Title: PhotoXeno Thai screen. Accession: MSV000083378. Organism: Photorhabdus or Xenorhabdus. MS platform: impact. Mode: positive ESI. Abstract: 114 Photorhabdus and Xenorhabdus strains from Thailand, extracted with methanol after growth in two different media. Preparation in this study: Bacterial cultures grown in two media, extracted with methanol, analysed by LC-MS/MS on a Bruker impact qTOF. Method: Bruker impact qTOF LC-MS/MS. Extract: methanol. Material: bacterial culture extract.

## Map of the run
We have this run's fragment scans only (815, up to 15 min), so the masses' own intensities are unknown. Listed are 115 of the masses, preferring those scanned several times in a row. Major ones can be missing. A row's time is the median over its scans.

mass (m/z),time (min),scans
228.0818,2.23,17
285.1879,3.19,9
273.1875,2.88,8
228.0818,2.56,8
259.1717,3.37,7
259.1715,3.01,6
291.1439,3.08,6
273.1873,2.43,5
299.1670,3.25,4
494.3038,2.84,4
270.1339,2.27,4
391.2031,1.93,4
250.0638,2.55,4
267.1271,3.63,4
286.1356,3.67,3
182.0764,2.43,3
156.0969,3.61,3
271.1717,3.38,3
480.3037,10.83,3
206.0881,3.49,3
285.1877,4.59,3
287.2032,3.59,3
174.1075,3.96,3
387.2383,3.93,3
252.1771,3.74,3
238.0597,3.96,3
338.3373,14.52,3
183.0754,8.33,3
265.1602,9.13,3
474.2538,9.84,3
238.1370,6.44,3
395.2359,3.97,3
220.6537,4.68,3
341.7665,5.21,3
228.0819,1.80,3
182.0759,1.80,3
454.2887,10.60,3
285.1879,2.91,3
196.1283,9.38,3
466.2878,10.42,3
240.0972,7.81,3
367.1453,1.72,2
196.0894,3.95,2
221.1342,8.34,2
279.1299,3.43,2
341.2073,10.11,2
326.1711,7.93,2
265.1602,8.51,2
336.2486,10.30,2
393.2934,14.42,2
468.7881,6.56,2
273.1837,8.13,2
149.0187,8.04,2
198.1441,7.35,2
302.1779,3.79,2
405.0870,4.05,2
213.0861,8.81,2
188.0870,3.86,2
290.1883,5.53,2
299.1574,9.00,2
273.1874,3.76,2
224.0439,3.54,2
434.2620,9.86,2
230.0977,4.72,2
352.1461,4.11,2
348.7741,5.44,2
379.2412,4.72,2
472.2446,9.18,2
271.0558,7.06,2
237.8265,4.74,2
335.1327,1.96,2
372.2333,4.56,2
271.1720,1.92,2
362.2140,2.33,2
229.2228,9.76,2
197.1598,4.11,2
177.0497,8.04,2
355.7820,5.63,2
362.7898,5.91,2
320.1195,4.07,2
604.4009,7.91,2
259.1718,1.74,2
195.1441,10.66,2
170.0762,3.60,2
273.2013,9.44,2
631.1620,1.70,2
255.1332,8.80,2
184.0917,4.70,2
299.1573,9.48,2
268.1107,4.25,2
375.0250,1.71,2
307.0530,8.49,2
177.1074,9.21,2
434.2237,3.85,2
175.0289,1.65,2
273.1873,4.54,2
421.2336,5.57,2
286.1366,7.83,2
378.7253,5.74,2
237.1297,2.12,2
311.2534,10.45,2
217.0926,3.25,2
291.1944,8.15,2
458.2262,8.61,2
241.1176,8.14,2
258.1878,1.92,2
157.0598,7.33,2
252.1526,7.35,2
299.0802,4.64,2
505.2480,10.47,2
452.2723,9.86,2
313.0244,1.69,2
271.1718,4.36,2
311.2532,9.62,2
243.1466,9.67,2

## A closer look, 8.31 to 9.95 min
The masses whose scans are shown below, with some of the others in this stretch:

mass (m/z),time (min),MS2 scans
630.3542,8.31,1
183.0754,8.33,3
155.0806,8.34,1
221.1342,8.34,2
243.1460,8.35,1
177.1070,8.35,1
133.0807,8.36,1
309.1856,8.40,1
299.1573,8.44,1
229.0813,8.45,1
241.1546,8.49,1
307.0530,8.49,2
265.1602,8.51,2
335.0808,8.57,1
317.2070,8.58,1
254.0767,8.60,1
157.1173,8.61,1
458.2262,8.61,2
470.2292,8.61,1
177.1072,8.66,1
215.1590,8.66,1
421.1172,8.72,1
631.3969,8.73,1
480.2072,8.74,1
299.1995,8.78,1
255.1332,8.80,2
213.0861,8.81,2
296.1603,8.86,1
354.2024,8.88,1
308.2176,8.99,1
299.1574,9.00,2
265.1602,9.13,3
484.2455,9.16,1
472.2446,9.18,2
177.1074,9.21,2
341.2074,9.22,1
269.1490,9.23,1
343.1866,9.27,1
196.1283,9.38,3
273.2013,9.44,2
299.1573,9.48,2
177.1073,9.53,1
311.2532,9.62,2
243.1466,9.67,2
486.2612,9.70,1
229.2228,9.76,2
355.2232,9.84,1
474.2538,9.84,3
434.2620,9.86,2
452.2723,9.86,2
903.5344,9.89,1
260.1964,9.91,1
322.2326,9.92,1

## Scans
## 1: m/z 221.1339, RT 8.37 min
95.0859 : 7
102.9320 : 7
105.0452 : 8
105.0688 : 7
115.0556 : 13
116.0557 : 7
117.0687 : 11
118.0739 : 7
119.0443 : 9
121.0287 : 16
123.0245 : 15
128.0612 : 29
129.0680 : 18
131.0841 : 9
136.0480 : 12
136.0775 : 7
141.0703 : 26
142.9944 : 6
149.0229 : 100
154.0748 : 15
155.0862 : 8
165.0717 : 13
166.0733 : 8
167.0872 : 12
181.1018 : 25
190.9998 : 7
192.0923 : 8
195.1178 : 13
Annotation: Losses from the precursor: C4H8 to 165.0717. By mass alone: 95.0859 C7H11+. Formula: undetermined. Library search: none.

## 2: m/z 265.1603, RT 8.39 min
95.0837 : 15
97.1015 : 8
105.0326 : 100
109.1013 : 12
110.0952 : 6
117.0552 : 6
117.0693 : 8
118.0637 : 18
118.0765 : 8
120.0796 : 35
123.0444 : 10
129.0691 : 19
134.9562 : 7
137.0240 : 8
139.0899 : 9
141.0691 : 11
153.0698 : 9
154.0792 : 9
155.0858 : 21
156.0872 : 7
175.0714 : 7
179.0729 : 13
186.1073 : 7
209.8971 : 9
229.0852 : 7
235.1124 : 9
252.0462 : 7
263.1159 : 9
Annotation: By mass alone: 109.1013 C8H13+, 97.1015 C7H13+. Formula: undetermined. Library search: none.

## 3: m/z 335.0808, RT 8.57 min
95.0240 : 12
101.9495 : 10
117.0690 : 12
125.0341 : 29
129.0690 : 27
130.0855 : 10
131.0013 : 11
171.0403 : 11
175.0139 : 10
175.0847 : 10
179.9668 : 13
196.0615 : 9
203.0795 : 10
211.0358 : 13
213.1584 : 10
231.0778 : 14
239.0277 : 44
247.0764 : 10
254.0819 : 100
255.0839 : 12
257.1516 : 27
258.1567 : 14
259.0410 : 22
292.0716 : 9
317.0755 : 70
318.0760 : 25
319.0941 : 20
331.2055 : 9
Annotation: C19H15N2O2S+; most likely C19H14N2O2S as [M+H]+. No structure assigned. This scan alone may not settle the call.
Assigned peaks: 317.0755 C19H13N2OS+ loss of H2O; 239.0277 C13H7N2OS+ loss of C6H8O; 231.0778 C17H11O+; 203.0795 C11H11N2O2+; 129.0690 C10H9+; 125.0341 C5H5N2O2+; 117.0690 C9H9+; 95.0240 C4H3N2O+

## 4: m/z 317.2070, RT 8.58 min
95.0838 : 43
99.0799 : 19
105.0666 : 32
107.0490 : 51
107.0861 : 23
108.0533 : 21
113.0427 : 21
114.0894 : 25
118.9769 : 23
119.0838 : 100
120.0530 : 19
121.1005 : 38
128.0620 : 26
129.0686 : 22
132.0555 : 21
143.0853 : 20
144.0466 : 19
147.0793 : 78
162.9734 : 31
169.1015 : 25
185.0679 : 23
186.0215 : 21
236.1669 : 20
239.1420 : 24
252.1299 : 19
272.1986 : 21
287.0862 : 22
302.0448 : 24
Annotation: Best ion formula, uncertain: C20H29O3+.
Assigned peaks: 239.1420 C17H19O+; 169.1015 C13H13+; 147.0793 C10H11O+; 143.0853 C11H11+; 129.0686 C10H9+; 121.1005 C9H13+; 119.0838 C9H11+; 107.0861 C8H11+; 107.0490 C7H7O+; 99.0799 C6H11O+; 95.0838 C7H11+
Ranked candidates for C20H28O3 [M+H]+: 15-deoxy-PGJ2, CCCCCC=CC=C1C(=O)C=CC1CC=CCCCC(=O)O 10%; 18-hydroxyretinoate, CC(C=CC1=C(CO)CCCC1(C)C)=CC=CC(C)=CC(=O)O 4%; Vouacapenic acid, CC1c2ccoc2CC2C1CCC1C(C)(C(=O)O)CCCC21C 3%; none of these 83%

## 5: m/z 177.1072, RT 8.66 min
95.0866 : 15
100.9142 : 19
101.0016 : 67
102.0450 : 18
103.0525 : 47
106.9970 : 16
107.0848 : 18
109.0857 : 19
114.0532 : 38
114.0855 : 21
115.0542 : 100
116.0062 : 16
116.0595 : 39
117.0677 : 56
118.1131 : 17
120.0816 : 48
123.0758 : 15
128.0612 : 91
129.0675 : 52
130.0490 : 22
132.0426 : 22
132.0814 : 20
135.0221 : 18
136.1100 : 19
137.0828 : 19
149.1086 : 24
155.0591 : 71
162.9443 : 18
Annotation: Losses from the precursor: 3 H2O to 123.0758. Formula: undetermined. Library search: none.

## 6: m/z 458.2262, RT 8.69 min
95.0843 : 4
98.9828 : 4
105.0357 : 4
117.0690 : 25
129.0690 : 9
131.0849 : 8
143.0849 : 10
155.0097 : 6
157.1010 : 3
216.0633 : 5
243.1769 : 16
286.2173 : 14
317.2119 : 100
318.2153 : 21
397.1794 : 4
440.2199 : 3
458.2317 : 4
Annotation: Level 3: LPE 17:5 | C22H36NO7P | [M+H]+.
Assigned peaks: 458.2317 C22H37NO7P+ (precursor); 317.2119 C20H29O3+; 286.2173 C19H28NO+; 155.0097 C3H8O5P+; 143.0849 C11H11+; 131.0849 C10H11+; 129.0690 C10H9+; 117.0690 C9H9+; 95.0843 C7H11+

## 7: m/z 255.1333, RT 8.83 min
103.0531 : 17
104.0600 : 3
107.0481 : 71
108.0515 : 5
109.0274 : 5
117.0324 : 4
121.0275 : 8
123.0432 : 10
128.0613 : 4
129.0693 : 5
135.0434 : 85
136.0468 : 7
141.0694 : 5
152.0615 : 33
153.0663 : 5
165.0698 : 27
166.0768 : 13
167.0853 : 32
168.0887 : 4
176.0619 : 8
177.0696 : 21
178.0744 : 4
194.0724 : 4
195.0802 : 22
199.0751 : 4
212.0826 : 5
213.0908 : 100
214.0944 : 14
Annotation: Tentative formulas, best first: C17H19O2+, score 0.38. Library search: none.

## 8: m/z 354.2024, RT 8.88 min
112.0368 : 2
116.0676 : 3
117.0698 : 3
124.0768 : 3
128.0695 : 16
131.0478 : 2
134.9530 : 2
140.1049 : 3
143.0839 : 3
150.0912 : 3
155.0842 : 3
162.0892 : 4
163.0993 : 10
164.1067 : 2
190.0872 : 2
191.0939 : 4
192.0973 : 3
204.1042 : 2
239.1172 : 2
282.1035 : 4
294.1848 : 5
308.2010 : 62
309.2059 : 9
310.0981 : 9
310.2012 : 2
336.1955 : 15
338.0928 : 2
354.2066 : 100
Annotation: Best ion formula, uncertain: C22H28NO3+.
Assigned peaks: 354.2066 C22H28NO3+ (precursor); 336.1955 C22H26NO2+ loss of H2O; 308.2010 C21H26NO+ loss of CH2O2; 294.1848 C20H24NO+ loss of C2H4O2; 162.0892 C10H12NO+; 155.0842 C12H11+; 150.0912 C9H12NO+; 143.0839 C11H11+; 140.1049 C8H14NO+; 128.0695 C6H10NO2+; 124.0768 C7H10NO+; 117.0698 C9H9+

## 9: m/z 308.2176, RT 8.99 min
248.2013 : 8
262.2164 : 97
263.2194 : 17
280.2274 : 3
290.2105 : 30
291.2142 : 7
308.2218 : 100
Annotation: Best ion formula, uncertain: C18H30NO3+.
Assigned peaks: 290.2105 C18H28NO2+ loss of H2O; 262.2164 C17H28NO+ loss of CH2O2; 248.2013 C16H26NO+ loss of C2H4O2

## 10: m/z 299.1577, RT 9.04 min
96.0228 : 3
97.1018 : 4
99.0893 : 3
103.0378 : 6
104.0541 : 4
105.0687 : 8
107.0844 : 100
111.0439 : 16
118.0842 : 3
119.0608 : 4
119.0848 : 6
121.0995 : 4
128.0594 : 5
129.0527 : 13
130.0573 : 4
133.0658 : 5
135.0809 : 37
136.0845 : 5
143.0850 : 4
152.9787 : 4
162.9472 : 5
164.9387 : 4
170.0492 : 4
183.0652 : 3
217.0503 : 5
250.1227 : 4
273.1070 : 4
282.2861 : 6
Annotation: By mass alone: 103.0378 C4H7O3+. Tentative formulas, best first: C14H23N2O5+, score 0.27. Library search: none.

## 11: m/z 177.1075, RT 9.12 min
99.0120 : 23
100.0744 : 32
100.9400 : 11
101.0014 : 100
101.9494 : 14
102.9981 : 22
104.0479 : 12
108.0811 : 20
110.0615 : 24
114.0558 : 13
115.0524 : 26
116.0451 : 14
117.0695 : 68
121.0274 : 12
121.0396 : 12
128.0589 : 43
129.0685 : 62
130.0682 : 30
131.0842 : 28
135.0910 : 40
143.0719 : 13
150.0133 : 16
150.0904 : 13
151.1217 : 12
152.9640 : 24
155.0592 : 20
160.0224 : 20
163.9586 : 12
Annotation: Formula: undetermined. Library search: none.

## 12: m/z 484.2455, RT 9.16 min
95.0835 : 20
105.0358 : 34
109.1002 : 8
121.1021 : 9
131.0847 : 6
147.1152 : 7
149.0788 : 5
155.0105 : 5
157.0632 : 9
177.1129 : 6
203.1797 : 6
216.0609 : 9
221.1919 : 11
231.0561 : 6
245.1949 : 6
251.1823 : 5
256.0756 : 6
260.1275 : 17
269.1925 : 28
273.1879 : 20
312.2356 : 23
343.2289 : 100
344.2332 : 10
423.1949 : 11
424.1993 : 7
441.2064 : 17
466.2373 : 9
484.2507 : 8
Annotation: Losses from the precursor: C2H8NO4P to 343.2289. By mass alone: 121.1021 C9H13+. Tentative formulas, best first: C28H38NO4S+, score 0.15. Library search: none.

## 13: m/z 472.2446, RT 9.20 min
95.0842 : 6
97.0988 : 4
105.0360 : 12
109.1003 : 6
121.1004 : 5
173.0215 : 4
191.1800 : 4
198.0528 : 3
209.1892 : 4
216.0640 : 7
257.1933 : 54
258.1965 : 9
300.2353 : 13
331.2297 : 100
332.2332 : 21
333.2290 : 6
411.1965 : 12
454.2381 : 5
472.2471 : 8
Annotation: LPE 18:5, C23H38NO7P, [M+H]+; lysophosphatidylethanolamine by its class-specific fragments.
Assigned peaks: 472.2471 C23H39NO7P+ (precursor); 209.1892 C14H25O+; 121.1004 C9H13+; 109.1003 C8H13+; 95.0842 C7H11+

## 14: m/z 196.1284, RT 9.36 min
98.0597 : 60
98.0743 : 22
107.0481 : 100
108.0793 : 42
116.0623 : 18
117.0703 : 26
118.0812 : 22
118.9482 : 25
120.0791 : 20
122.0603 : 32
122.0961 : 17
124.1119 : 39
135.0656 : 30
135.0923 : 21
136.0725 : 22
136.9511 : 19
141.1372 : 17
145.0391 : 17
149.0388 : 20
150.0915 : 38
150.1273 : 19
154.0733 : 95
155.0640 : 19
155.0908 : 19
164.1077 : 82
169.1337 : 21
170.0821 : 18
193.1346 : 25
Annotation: Losses from the precursor: C6H6 to 118.0812. Formula: undetermined. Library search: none.

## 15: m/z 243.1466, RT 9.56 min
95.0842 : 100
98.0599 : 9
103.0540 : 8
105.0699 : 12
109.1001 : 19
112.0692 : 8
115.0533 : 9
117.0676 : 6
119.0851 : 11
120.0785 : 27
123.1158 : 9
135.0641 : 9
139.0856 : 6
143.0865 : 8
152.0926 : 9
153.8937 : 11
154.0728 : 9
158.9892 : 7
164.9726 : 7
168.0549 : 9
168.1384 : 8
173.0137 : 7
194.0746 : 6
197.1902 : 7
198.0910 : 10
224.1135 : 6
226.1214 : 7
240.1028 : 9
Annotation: Best ion formula, uncertain: C15H19N2O+. This scan alone may not settle the call.
Assigned peaks: 226.1214 C15H16NO+ loss of NH3; 198.0910 C13H12NO+ loss of C2H7N; 143.0865 C11H11+; 139.0856 C7H11N2O+; 123.1158 C9H15+; 120.0785 C8H10N+; 119.0851 C9H11+; 117.0676 C9H9+; 115.0533 C9H7+; 109.1001 C8H13+; 105.0699 C8H9+; 103.0540 C8H7+; 98.0599 C5H8NO+; 95.0842 C7H11+

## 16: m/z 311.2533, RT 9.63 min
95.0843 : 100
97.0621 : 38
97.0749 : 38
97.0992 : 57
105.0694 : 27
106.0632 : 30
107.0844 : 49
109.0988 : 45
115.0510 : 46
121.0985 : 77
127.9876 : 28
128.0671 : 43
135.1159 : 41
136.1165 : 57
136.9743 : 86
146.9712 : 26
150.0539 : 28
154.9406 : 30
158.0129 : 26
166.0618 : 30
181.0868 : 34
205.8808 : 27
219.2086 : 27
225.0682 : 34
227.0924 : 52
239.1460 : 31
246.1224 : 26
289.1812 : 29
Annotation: Best ion formula, uncertain: C19H35O3+. This scan alone may not settle the call. Some main peaks are unassigned, so the spectrum may be mixed.

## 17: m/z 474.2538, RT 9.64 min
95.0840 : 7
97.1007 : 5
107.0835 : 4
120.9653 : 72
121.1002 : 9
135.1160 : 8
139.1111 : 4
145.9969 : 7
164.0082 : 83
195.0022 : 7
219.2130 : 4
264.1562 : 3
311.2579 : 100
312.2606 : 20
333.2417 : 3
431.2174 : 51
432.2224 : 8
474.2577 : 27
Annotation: C21H42NNaO7P+; most likely C21H42NO7P as [M+Na]+. No structure assigned. Likely class: Glycerophospholipids.
Assigned peaks: 474.2577 C21H42NNaO7P+ (precursor); 431.2174 C19H37NaO7P+ loss of C2H5N; 311.2579 C19H35O3+; 145.9969 C2H6NNaO3P+; 135.1160 C10H15+; 121.1002 C9H13+; 97.1007 C7H13+

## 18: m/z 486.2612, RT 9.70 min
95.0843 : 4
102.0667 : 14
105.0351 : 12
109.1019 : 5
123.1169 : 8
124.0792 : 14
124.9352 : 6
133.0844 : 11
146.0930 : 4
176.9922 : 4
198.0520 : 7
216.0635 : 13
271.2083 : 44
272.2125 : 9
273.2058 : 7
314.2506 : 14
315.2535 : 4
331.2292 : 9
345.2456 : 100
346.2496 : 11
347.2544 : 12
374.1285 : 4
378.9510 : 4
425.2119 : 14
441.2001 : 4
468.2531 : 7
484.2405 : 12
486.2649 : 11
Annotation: Losses from the precursor: C2H8NO4P to 345.2456. By mass alone: 123.1169 C9H15+. Tentative formulas, best first: C23H40N3O6S+, score 0.21. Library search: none.

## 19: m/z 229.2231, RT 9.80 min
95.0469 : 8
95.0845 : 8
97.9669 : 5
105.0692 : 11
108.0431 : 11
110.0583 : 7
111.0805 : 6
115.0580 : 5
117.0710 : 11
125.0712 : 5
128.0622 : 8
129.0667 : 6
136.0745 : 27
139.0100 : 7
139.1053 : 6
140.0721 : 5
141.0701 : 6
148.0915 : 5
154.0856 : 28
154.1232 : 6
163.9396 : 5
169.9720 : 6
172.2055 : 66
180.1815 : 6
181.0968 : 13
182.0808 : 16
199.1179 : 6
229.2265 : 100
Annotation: Best ion formula, uncertain: C13H29N2O+. This scan alone may not settle the call.

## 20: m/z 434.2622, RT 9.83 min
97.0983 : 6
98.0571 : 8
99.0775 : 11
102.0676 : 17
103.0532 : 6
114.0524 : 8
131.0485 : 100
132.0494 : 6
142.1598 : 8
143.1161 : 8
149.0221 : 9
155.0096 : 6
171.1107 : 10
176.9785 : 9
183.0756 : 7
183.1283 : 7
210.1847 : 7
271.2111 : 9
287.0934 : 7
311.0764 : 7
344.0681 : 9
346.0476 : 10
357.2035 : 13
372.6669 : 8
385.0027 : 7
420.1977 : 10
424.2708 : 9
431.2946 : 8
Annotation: A weak lead: LPE 16:1, C21H42NO7P, [M+H-H2O]+. This ion alone may not settle the call.
Assigned peaks: 210.1847 C13H24NO+; 183.0756 C6H16O4P+; 155.0096 C3H8O5P+; 149.0221 C8H5O3+; 142.1598 C9H20N+; 131.0485 C9H7O+; 114.0524 C5H8NO2+; 103.0532 C8H7+

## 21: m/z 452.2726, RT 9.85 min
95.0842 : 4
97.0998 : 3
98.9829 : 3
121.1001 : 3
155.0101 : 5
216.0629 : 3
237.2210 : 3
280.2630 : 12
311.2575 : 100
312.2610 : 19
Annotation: This mass peaks at the same time as that of scan 17, and together they fit one molecule, C21H42NO7P, as [M+Na]+ there and [M+H]+ here. Level 3: LPE 16:1 | C21H42NO7P | [M+H]+. Double-bond position and branching are not determined.
Assigned peaks: 311.2575 C19H35O3+; 280.2630 C18H34NO+

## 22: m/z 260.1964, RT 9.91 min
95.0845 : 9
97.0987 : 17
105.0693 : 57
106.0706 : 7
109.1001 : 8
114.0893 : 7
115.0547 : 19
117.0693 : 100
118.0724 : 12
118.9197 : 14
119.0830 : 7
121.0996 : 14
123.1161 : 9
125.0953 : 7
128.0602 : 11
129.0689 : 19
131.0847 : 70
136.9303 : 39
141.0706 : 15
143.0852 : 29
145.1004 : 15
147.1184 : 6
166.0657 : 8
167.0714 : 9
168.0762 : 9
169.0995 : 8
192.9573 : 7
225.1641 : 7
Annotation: Tentative formulas, best first: C12H26N3O3+, score 0.59; C17H26NO+, score 0.16. Top candidate: [M+H]+ of C12H25N3O3. Assuming C12H26N3O3+: peaks explained: 145.1004 C11H13+, 143.0852 C11H11+, 141.0706 C11H9+, 131.0847 C10H11+, 129.0689 C10H9+, 125.0953 C8H13O+, 123.1161 C9H15+, 121.0996 C9H13+, 119.0830 C9H11+, 117.0693 C9H9+, 115.0547 C9H7+, 114.0893 C6H12NO+, 109.1001 C8H13+, 105.0693 C8H9+, 97.0987 C7H13+, 95.0845 C7H11+. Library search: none.

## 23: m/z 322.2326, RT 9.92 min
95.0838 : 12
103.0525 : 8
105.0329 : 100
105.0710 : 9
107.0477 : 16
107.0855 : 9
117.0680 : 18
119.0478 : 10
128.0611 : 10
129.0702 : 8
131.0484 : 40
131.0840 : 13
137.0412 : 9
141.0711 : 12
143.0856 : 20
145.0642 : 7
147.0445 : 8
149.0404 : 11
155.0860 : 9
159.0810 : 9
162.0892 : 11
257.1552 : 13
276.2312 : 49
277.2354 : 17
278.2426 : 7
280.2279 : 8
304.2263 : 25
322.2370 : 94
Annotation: Best ion formula, uncertain: C19H32NO3+.
Assigned peaks: 322.2370 C19H32NO3+ (precursor); 304.2263 C19H30NO2+ loss of H2O; 280.2279 C17H30NO2+ loss of C2H2O; 276.2312 C18H30NO+ loss of CH2O2; 162.0892 C10H12NO+; 159.0810 C11H11O+; 155.0860 C12H11+; 147.0445 C9H7O2+; 145.0642 C10H9O+; 143.0856 C11H11+; 131.0840 C10H11+; 131.0484 C9H7O+; 129.0702 C10H9+; 119.0478 C8H7O+; 117.0680 C9H9+; 107.0855 C8H11+; 107.0477 C7H7O+; 105.0710 C8H9+; 105.0329 C7H5O+; 103.0525 C8H7+; 95.0838 C7H11+

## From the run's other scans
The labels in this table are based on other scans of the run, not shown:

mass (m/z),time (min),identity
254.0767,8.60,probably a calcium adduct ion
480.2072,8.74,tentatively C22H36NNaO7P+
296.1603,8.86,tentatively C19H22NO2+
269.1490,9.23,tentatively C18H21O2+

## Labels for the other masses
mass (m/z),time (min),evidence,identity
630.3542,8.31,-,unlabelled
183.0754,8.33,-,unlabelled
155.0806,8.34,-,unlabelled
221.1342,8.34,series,"likely a PEG-type polymer or detergent, in a series with steps of C2H4O"
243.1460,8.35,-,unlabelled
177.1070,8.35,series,"likely a PEG-type polymer or detergent, in a series with steps of C2H4O"
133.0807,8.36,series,"likely a PEG-type polymer or detergent, in a series with steps of C2H4O"
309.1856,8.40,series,"likely a PEG-type polymer or detergent, in a series with steps of C2H4O"
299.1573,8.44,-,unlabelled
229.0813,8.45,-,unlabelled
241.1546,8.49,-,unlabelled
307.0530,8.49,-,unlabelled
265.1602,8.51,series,"likely a PEG-type polymer or detergent, in a series with steps of C2H4O"
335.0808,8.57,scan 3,probably C19H14N2O2S [M+H]+
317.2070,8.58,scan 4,tentatively C20H29O3+
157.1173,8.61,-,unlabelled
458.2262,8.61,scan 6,"LPE 17:5, C22H36NO7P [M+H]+"
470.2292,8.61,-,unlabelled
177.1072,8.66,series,"likely a PEG-type polymer or detergent, in a series with steps of C2H4O"
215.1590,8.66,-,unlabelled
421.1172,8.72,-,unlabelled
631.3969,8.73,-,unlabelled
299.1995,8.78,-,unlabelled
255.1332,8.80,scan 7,unlabelled
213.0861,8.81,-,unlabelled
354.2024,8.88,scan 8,tentatively C22H28NO3+
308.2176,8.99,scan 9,tentatively C18H30NO3+
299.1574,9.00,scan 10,unlabelled
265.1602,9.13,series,"likely a PEG-type polymer or detergent, in a series with steps of C2H4O"
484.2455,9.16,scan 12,unlabelled
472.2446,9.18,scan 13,"LPE 18:5, C23H38NO7P [M+H]+"
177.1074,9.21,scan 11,unlabelled
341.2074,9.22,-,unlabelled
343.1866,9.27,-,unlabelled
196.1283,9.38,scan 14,unlabelled
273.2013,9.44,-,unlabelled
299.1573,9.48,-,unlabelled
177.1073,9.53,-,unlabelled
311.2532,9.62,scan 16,tentatively C19H35O3+ (the spectrum may be mixed)
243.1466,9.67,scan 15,tentatively C15H19N2O+
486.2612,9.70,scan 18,unlabelled
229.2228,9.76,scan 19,tentatively C13H29N2O+
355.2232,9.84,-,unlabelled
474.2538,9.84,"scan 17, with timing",probably [M+Na]+ of the molecule that gives 452.2723 (LPE 16:1)
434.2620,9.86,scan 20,"tentatively LPE 16:1, C21H42NO7P [M+H-H2O]+"
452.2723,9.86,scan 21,"LPE 16:1, C21H42NO7P [M+H]+"
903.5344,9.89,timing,probably [2M+H]+ of the molecule that gives 452.2723 (LPE 16:1)
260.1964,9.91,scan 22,unlabelled
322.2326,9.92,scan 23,tentatively C19H32NO3+

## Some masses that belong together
- At 9.86 min, 3 masses probably come from one molecule, LPE 16:1 (C21H42NO7P): 452.2723 [M+H]+, 474.2538 [M+Na]+ and 903.5344 [2M+H]+.